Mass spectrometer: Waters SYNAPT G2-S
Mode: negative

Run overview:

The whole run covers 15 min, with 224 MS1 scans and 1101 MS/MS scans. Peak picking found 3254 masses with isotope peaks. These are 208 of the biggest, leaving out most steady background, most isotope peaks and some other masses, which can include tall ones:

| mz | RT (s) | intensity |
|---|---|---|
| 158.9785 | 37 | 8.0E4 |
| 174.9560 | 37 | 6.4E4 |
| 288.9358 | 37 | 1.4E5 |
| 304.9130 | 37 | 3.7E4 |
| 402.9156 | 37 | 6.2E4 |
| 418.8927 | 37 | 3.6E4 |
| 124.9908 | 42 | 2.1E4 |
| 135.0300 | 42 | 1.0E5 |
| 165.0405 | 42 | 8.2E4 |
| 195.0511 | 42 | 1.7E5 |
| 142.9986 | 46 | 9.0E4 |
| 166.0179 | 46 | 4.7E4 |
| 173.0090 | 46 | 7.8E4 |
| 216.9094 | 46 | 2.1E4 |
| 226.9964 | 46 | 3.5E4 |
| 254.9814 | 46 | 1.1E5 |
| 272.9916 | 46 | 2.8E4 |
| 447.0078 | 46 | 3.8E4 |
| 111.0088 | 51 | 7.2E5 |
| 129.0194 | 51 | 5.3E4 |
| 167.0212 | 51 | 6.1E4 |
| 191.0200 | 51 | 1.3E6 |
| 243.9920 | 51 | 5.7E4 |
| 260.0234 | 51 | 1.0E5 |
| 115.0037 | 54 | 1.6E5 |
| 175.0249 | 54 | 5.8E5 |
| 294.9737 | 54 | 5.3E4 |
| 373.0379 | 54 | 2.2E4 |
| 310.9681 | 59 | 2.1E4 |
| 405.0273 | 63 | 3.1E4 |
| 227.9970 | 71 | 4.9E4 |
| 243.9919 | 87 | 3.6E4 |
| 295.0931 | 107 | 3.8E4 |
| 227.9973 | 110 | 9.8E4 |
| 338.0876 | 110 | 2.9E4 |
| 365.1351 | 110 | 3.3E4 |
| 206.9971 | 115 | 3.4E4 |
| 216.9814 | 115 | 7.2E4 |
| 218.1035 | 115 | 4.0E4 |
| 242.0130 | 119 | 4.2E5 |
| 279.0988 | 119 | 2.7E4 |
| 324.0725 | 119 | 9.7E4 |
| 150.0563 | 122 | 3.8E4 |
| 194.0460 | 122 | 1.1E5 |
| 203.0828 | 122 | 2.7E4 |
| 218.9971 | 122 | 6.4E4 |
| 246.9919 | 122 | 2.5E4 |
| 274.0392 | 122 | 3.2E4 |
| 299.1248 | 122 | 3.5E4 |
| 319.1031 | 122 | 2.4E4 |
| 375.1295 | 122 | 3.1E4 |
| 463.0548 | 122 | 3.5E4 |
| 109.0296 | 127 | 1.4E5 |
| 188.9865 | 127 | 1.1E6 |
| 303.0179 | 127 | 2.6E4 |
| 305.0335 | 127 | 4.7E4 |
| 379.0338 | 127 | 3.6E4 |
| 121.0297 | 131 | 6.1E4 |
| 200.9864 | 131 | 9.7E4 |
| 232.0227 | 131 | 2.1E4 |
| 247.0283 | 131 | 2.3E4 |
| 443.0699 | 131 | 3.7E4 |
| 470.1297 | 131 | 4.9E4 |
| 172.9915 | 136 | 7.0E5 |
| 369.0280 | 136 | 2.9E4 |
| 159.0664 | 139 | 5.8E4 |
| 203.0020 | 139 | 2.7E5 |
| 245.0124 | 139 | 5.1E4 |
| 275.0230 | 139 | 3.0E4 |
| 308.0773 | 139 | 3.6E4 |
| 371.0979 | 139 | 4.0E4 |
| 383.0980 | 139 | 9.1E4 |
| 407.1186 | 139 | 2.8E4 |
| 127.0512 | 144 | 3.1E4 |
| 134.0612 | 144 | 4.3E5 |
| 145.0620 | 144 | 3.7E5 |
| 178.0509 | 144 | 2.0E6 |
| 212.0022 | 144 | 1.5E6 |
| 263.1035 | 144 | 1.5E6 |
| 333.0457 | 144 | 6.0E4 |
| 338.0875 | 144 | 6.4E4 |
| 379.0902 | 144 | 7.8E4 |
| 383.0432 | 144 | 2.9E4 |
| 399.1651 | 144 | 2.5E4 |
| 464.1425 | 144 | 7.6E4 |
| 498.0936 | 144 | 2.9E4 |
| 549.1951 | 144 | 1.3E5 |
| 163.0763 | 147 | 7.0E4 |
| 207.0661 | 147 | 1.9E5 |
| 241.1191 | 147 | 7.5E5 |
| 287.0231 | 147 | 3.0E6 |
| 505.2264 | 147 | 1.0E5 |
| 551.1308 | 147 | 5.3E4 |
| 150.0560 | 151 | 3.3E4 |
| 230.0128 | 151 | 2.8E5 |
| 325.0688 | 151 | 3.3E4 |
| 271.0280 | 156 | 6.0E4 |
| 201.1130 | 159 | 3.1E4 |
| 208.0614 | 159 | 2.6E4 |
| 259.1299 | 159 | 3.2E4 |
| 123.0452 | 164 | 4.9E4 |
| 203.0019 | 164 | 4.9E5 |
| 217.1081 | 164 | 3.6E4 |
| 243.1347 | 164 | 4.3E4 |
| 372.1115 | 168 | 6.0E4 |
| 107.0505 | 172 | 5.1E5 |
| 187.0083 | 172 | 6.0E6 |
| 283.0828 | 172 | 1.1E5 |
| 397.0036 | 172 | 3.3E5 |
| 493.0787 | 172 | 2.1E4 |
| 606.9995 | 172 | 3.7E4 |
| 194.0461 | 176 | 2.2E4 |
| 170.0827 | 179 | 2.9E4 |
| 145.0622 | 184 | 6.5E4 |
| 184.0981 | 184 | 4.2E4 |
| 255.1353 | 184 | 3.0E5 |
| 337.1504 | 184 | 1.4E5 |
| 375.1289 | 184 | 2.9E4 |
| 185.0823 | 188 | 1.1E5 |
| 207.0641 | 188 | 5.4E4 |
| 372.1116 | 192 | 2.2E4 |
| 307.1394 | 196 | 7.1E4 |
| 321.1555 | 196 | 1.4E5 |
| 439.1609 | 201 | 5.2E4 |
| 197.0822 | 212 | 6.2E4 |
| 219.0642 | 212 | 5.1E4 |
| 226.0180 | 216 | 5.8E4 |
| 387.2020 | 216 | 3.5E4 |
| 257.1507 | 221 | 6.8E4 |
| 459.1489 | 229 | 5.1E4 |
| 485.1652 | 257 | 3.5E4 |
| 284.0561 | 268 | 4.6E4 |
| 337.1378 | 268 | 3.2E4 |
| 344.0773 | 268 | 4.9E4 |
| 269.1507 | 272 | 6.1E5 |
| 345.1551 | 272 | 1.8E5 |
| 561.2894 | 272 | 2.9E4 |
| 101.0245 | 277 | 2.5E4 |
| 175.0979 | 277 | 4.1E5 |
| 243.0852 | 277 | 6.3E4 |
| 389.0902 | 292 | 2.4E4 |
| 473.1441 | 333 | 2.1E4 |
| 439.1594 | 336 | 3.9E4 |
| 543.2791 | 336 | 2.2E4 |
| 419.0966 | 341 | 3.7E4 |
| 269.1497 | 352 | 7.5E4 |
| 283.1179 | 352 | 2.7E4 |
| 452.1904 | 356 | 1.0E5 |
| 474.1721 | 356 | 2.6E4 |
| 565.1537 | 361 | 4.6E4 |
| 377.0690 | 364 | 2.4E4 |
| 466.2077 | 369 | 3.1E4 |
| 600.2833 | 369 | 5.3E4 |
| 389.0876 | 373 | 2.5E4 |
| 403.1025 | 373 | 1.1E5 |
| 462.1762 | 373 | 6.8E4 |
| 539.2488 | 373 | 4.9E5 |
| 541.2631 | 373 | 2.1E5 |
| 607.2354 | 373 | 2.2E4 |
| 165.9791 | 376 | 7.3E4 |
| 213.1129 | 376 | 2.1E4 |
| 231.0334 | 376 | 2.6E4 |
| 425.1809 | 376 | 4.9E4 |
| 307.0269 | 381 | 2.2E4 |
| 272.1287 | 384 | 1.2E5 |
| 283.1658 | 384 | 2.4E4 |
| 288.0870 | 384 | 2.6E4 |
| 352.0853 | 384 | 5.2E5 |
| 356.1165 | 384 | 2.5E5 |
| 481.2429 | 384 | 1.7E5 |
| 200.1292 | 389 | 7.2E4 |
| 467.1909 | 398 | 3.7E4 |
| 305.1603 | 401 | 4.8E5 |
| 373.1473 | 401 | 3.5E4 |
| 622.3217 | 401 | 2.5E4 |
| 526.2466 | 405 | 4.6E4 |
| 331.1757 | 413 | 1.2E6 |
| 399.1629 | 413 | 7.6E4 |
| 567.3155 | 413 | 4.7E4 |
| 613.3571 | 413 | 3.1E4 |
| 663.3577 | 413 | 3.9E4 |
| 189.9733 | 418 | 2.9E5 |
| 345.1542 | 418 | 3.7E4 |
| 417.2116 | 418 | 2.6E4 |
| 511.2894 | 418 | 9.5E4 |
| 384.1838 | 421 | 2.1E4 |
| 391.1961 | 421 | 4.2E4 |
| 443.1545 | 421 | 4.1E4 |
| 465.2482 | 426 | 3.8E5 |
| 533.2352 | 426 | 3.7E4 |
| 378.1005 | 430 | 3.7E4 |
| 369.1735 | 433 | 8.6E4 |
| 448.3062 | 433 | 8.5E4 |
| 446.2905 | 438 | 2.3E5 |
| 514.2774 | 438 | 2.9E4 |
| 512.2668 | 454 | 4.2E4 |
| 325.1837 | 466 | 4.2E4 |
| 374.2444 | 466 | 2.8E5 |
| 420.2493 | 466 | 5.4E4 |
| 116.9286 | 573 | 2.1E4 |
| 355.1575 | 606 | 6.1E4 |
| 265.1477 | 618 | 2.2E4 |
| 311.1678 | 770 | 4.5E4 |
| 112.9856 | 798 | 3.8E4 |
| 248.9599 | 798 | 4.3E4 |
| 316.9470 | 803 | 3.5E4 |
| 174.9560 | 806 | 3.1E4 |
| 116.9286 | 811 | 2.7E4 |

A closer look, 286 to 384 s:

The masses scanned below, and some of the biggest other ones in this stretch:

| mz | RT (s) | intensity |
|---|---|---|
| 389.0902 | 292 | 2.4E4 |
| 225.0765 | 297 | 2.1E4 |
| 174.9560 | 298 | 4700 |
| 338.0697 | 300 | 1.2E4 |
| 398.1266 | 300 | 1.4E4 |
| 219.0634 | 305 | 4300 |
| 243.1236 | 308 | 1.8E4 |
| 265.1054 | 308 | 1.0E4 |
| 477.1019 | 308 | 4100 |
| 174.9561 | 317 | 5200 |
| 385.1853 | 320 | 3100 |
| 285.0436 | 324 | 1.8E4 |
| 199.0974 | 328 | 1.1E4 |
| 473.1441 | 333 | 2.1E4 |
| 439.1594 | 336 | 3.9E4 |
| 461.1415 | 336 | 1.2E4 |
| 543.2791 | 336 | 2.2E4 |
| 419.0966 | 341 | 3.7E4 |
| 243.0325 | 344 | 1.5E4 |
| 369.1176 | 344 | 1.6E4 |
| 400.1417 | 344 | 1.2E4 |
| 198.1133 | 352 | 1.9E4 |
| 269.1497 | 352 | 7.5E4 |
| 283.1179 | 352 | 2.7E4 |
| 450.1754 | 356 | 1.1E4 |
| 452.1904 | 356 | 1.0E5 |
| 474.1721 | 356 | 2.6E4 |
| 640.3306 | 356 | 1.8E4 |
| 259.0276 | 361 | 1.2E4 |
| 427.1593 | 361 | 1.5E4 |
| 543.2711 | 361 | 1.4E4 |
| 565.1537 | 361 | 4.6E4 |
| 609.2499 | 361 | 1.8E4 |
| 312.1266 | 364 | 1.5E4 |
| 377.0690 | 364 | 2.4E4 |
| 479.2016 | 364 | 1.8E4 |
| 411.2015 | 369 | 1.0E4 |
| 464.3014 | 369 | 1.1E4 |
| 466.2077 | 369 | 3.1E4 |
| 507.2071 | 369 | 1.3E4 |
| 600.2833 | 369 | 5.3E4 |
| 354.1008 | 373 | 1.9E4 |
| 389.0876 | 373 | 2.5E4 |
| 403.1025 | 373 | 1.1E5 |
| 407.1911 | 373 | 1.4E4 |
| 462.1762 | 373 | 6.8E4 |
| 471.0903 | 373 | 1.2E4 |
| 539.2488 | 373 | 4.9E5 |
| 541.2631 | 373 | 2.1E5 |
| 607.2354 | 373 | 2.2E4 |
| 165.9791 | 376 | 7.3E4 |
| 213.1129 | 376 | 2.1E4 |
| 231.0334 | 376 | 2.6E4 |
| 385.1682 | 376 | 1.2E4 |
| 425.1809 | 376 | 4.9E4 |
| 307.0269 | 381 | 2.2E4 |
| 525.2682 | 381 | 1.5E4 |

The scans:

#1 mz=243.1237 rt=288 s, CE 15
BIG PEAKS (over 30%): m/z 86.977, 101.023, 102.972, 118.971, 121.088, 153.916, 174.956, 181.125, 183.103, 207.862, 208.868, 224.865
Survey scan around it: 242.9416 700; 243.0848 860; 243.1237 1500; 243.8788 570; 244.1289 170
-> Ion formula probably C12H19O5-. Some main peaks are unassigned, so the spectrum may be mixed. The spectrum may be mixed.

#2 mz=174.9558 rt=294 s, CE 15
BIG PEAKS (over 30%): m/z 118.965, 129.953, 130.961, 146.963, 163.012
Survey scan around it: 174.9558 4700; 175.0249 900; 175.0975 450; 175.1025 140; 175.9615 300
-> Reads as inorganic or metal-containing ion. A better scan would help confirm this.

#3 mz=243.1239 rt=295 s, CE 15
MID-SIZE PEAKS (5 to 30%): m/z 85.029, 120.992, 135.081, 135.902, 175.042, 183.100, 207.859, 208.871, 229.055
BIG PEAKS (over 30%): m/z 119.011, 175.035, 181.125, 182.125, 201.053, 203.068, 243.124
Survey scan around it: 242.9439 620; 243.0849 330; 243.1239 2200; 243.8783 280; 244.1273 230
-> Ion formula probably C12H19O5-. A better scan would help confirm this. Some main peaks are unassigned, so the spectrum may be mixed.

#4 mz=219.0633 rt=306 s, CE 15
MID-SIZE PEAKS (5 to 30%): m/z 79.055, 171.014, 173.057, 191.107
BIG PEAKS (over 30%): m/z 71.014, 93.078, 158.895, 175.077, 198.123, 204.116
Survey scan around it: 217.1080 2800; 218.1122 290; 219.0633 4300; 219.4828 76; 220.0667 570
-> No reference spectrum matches. No formula scored well. Losses from the precursor: CH2O2 to 173.057.

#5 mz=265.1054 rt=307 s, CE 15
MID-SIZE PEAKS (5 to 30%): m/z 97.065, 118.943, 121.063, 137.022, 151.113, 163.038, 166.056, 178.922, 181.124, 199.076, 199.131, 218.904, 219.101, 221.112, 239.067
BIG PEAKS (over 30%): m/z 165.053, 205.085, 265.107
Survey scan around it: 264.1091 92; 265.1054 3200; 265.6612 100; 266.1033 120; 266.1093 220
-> The ion is C12H18NaO5-. This ion alone may not settle the call.
Peak assignments: m/z 121.063 C6H10NaO- | m/z 137.022 C5H6NaO3- | m/z 151.113 C10H15O- | m/z 163.038 C7H8NaO3- | m/z 165.053 C7H10NaO3- | m/z 181.124 C11H17O2- (loss of CHNaO3) | m/z 205.085 C10H14NaO3- (loss of C2H4O2) | m/z 219.101 C11H16NaO3- (loss of CH2O2) | m/z 265.107 precursor

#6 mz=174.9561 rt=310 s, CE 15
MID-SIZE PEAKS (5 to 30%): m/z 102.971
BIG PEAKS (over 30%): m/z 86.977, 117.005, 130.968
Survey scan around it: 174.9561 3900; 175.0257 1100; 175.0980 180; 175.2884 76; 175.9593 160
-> The ion is CH5O6P2-. A better scan would help confirm this. Some main peaks are unassigned, so the spectrum may be mixed.

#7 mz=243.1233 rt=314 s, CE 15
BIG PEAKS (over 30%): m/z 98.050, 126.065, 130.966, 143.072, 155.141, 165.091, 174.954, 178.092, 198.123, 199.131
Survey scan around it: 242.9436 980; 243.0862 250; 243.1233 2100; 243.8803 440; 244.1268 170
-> The ion is C12H19O5-. A better scan would help confirm this. Some main peaks are unassigned, so the spectrum may be mixed.

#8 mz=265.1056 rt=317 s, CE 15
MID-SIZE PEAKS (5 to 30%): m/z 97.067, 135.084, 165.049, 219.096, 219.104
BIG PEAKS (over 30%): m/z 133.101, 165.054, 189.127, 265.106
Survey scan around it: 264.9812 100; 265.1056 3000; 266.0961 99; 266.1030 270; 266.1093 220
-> Ion formula probably C12H18NaO5-. This ion alone may not settle the call.
Peak assignments: m/z 97.067 C6H9O- | m/z 165.054 C7H10NaO3- | m/z 265.106 precursor

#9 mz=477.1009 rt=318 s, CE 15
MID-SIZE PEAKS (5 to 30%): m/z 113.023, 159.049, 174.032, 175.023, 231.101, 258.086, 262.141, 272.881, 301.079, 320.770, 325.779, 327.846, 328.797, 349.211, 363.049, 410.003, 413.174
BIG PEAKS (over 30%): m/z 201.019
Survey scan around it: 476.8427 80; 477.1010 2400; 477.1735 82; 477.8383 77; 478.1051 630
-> Ion formula probably C22H21O12-. A better scan would help confirm this.

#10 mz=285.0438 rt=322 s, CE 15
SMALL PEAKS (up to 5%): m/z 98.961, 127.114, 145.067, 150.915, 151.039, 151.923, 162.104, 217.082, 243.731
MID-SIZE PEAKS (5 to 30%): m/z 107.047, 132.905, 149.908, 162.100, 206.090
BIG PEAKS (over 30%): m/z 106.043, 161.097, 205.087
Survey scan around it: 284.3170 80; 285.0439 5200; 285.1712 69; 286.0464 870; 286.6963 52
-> Ion C12H13O6S-, likely [M-H]- of C12H14O6S; structure open.
Peak assignments: m/z 161.097 C11H13O- | m/z 205.087 C12H13O3- (loss of SO3)
Chance of each structure for C12H14O6S [M-H]-: CC(C)=CCc1cc(C(=O)O)ccc1OS(=O)(=O)O (in silico): 17% | other: 83%

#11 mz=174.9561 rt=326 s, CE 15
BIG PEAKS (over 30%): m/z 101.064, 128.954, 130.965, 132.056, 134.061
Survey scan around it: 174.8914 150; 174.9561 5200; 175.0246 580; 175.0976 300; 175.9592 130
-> The ion is CH5O6P2-. A better scan would help confirm this. Some main peaks are unassigned, so the spectrum may be mixed.

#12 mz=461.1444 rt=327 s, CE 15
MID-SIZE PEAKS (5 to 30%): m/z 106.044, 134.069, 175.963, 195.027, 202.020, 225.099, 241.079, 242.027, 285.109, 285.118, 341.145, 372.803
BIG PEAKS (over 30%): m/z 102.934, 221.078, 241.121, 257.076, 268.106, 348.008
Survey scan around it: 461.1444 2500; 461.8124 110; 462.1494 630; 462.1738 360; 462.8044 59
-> Tentatively gamma-CEHC glucuronide, Cc1c(OC2OC(C(=O)O)C(O)C(O)C2O)cc2c(c1C)OC(C)(CCC(=O)O)CC2 or a related isomer (C21H28O10, [M+Na-2H]-). This ion alone may not settle the call.
Peak assignments: m/z 195.027 C7H8NaO5- | m/z 221.078 C10H14NaO4- | m/z 225.099 C8H17O7- | m/z 241.121 C14H18NaO2- | m/z 285.109 C15H18NaO4- | m/z 285.118 C10H21O9-

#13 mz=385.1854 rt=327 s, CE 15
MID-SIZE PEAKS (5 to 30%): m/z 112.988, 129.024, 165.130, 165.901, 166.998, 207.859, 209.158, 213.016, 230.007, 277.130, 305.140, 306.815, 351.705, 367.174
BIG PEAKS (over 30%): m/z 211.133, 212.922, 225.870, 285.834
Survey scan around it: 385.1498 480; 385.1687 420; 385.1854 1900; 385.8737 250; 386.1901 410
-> Ion formula probably C17H28F3O6-. This ion alone may not settle the call. Some main peaks are unassigned, so the spectrum may be mixed. The spectrum may be mixed.

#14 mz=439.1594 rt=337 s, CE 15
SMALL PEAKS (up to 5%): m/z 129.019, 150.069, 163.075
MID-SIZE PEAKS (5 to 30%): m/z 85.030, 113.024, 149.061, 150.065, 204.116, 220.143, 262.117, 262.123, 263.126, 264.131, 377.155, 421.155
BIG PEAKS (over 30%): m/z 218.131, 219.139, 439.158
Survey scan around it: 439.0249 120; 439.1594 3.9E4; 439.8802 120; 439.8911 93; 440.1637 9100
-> Appears at about the same time as scan 12, and together they fit one molecule, C21H28O10, as [M+Na-2H]- there and [M-H]- here. So this ion is probably C21H27O10-.
Peak assignments: m/z 85.030 C4H5O2- | m/z 113.024 C5H5O3- | m/z 129.019 C5H5O4- | m/z 149.061 C9H9O2- | m/z 219.139 C14H19O2- | m/z 439.158 precursor
Chance of each structure for C21H28O10 [M-H]-: gamma-CEHC glucuronide, Cc1c(OC2OC(C(=O)O)C(O)C(O)C2O)cc2c(c1C)OC(C)(CCC(=O)O)CC2: 44% | other: 56%

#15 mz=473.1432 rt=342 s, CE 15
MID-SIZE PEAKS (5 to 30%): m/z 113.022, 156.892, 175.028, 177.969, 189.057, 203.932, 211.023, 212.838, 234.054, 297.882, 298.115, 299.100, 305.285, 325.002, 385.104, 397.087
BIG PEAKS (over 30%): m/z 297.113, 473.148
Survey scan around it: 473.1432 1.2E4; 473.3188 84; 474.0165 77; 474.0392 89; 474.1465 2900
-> Ion C24H25O10-, likely [M-H]- of C24H26O10; structure open. A better scan would help confirm this.
Peak assignments: m/z 189.057 C11H9O3- | m/z 297.113 C18H17O4- | m/z 473.148 precursor
Chance of each structure for C24H26O10 [M-H]-: Enterolactone 3''-glucuronide, O=C1OCC(Cc2cccc(OC3OC(C(=O)O)C(O)C(O)C3O)c2)C1Cc1cccc(O)c1: 25% | Enterolactone 3'-glucuronide, O=C1OCC(Cc2cccc(O)c2)C1Cc1cccc(OC2OC(C(=O)O)C(O)C(O)C2O)c1: 14% | other: 61%

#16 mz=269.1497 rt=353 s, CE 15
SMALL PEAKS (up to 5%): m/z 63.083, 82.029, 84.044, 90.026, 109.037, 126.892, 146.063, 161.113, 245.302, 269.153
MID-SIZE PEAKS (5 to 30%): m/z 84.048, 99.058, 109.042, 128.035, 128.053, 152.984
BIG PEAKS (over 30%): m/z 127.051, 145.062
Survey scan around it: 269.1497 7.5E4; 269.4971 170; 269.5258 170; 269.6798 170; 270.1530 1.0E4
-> Ion C13H21N2O4-, likely [M-H]- of C13H22N2O4; structure open. Class: Carboxylic acids and derivatives.
Peak assignments: m/z 109.042 C5H5N2O- | m/z 127.051 C5H7N2O2- | m/z 128.035 C5H6NO3- | m/z 145.062 C5H9N2O3- | m/z 269.153 precursor

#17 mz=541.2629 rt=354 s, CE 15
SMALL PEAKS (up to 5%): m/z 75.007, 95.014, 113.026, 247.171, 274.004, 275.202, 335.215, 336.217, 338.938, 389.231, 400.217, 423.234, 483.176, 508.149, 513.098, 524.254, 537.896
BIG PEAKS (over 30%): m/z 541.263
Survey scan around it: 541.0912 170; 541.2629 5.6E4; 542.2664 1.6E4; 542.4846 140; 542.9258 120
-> Ion formula probably C27H41O11-. A better scan would help confirm this.

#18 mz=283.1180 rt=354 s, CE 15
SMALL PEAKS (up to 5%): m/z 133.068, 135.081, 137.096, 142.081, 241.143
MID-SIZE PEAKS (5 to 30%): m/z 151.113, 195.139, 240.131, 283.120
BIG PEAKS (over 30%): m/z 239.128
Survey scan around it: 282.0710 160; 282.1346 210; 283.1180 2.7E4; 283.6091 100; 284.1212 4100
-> Ion C14H19O6-, likely [M-H]- of C14H20O6; structure open.
Peak assignments: m/z 151.113 C10H15O- | m/z 195.139 C12H19O2- (loss of C2O4) | m/z 239.128 C13H19O4- (loss of CO2) | m/z 283.120 precursor
Chance of each structure for C14H20O6 [M-H]-: Cc1c(CCCC(C)O)oc(CCC(=O)O)c1C(=O)O: 18% | CC1OC1C1(C(=O)O)CCCCC1(C(=O)O)C1OC1C: 5% | other: 77%

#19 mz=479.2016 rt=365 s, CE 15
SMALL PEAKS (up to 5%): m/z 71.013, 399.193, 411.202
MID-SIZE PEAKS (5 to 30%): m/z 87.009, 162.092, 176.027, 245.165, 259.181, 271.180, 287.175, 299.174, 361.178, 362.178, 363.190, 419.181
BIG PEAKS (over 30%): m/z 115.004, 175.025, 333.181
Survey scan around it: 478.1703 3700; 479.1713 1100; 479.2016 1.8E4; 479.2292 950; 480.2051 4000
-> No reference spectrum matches. Ranked ion formulas (unconfirmed): C23H31N2O9-, score 0.10.

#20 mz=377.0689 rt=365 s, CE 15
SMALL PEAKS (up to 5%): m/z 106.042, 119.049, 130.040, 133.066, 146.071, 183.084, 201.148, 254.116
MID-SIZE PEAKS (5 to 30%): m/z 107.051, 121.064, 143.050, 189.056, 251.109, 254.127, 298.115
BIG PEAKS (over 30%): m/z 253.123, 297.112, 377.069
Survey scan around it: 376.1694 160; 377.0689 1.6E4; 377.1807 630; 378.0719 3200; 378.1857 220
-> Ion C18H17O7S-, likely [M-H]- of C18H18O7S; structure open.
Peak assignments: m/z 107.051 C7H7O- | m/z 119.049 C8H7O- | m/z 143.050 C10H7O- | m/z 189.056 C11H9O3- | m/z 251.109 C17H15O2- | m/z 253.123 C17H17O2- | m/z 297.112 C18H17O4- (loss of SO3) | m/z 377.069 precursor
Chance of each structure for C18H18O7S [M-H]-: Enterolactone 3''-sulfate, O=C1OCC(Cc2cccc(OS(=O)(=O)O)c2)C1Cc1cccc(O)c1: 39% | Enterolactone 3'-sulfate, O=C1OCC(Cc2cccc(O)c2)C1Cc1cccc(OS(=O)(=O)O)c1: 33% | other: 28%

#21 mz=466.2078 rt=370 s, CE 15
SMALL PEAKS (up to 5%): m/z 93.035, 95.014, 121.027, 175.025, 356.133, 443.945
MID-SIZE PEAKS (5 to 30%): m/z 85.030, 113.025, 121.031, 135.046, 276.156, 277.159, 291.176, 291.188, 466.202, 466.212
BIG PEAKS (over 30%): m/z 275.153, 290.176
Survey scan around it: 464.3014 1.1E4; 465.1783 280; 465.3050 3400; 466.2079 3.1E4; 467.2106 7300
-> Ion C23H32NO9-, likely [M-H]- of C23H33NO9; structure open.
Peak assignments: m/z 85.030 C4H5O2- | m/z 95.014 C5H3O2- | m/z 113.025 C5H5O3- | m/z 121.031 C7H5O2- | m/z 135.046 C8H7O2- | m/z 290.176 C17H24NO3- | m/z 291.176 C21H23O- | m/z 466.212 precursor

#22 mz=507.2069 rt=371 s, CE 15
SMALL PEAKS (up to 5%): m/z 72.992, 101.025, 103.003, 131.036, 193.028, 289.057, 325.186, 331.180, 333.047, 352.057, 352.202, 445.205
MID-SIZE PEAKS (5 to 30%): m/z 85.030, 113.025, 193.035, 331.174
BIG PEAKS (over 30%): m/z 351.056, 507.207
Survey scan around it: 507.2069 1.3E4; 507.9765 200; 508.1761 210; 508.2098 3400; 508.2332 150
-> Ion C22H35O13-, likely [M-H]- of C22H36O13; structure open.
Peak assignments: m/z 85.030 C4H5O2- | m/z 103.003 C3H3O4- | m/z 113.025 C5H5O3- | m/z 193.035 C6H9O7- | m/z 289.057 C11H13O9- | m/z 333.047 C12H13O11- | m/z 351.056 C12H15O12- | m/z 445.205 C21H33O10- (loss of CH2O3) | m/z 507.207 precursor

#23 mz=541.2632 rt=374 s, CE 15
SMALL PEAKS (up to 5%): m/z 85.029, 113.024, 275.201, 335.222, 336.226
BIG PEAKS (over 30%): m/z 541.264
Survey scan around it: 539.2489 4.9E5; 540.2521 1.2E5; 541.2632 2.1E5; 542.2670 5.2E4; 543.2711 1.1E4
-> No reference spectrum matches. No formula scored well.

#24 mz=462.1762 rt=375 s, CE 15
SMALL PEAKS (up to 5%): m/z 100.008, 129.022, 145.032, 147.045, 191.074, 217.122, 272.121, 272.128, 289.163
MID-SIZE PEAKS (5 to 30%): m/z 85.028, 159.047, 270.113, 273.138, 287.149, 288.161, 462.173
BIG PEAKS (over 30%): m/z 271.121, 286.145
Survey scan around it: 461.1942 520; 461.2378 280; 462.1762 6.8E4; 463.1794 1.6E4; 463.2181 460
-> Ion formula probably C23H28NO9-.
Peak assignments: m/z 270.113 C16H16NO3- | m/z 286.145 C17H20NO3- | m/z 288.161 C17H22NO3- | m/z 462.173 precursor

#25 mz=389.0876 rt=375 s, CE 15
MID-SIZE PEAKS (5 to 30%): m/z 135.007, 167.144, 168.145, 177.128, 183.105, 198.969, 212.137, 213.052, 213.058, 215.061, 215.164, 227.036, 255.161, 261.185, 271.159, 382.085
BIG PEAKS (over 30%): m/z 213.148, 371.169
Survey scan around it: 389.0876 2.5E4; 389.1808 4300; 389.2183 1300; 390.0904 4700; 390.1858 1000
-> Ion formula probably C16H21O9S-. This ion alone may not settle the call.

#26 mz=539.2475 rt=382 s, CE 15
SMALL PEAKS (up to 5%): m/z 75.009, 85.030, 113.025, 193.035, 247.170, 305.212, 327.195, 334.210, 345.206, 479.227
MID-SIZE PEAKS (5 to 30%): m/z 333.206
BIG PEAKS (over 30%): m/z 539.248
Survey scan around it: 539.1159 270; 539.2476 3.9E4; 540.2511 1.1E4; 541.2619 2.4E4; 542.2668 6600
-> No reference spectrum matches. Ranked ion formulas (unconfirmed): C22H39N2O13-, score 0.24.

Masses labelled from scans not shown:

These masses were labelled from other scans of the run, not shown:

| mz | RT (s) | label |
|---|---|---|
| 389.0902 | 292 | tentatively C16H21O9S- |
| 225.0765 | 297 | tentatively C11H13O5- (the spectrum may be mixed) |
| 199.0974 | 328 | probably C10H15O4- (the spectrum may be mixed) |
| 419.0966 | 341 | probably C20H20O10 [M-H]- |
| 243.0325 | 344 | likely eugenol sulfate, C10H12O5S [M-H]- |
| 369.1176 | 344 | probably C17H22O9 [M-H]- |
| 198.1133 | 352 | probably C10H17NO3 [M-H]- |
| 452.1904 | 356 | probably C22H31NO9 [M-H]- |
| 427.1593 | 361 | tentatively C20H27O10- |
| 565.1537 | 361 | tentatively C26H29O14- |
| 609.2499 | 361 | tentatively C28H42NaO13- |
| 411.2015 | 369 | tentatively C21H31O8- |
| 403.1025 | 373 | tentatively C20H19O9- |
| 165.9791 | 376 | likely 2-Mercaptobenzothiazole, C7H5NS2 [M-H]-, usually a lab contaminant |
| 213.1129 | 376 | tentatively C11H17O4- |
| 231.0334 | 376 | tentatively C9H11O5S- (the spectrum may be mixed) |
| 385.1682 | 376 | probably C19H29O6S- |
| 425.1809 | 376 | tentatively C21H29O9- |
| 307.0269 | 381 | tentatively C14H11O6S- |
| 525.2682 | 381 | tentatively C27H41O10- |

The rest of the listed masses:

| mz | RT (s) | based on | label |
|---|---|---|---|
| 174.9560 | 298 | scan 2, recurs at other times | probably an inorganic or metal-containing ion (perhaps background, or a peak's tail) |
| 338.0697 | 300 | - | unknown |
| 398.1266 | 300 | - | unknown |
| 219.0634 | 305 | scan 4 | unknown |
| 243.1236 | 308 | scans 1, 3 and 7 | tentatively C12H19O5- (the spectrum may be mixed) |
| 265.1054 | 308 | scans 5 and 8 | probably C12H18NaO5- |
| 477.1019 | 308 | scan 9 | tentatively C22H21O12- |
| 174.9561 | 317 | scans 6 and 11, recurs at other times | probably CH5O6P2- (the spectrum may be mixed) (perhaps background, or a peak's tail) |
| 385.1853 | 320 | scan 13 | tentatively C17H28F3O6- (the spectrum may be mixed) |
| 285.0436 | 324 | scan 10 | probably C12H14O6S [M-H]- |
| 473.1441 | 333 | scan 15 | probably C24H26O10 [M-H]- |
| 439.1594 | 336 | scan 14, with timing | probably [M-H]- of the molecule that gives 461.1415 (tentatively gamma-CEHC glucuronide or an isomer) |
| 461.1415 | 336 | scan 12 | tentatively gamma-CEHC glucuronide or an isomer, C21H28O10 [M+Na-2H]- |
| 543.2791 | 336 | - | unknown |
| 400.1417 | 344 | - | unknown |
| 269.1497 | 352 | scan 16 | probably C13H22N2O4 [M-H]- |
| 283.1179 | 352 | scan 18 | probably C14H20O6 [M-H]- |
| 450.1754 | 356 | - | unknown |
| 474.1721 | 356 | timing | probably [M+Na-2H]- of the molecule that gives 452.1904 (C22H31NO9) |
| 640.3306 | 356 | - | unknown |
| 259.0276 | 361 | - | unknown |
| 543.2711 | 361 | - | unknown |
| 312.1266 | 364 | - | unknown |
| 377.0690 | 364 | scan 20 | probably C18H18O7S [M-H]- |
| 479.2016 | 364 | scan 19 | unknown |
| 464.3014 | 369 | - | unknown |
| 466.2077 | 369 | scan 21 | probably C23H33NO9 [M-H]- |
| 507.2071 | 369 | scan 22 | probably C22H36O13 [M-H]- |
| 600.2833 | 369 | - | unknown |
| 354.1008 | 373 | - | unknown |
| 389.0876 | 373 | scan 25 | tentatively C16H21O9S- |
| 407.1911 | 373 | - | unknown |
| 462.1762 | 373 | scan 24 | tentatively C23H28NO9- |
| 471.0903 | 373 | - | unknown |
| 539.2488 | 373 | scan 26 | unknown |
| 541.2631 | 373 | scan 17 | tentatively C27H41O11- |
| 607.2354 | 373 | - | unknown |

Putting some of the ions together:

- At 336 s, 2 masses probably come from one molecule, tentatively gamma-CEHC glucuronide or an isomer (C21H28O10): 461.1415 [M+Na-2H]- and 439.1594 [M-H]-.
- At 356 s, 2 masses probably come from one molecule, C22H31NO9: 452.1904 [M-H]- and 474.1721 [M+Na-2H]-.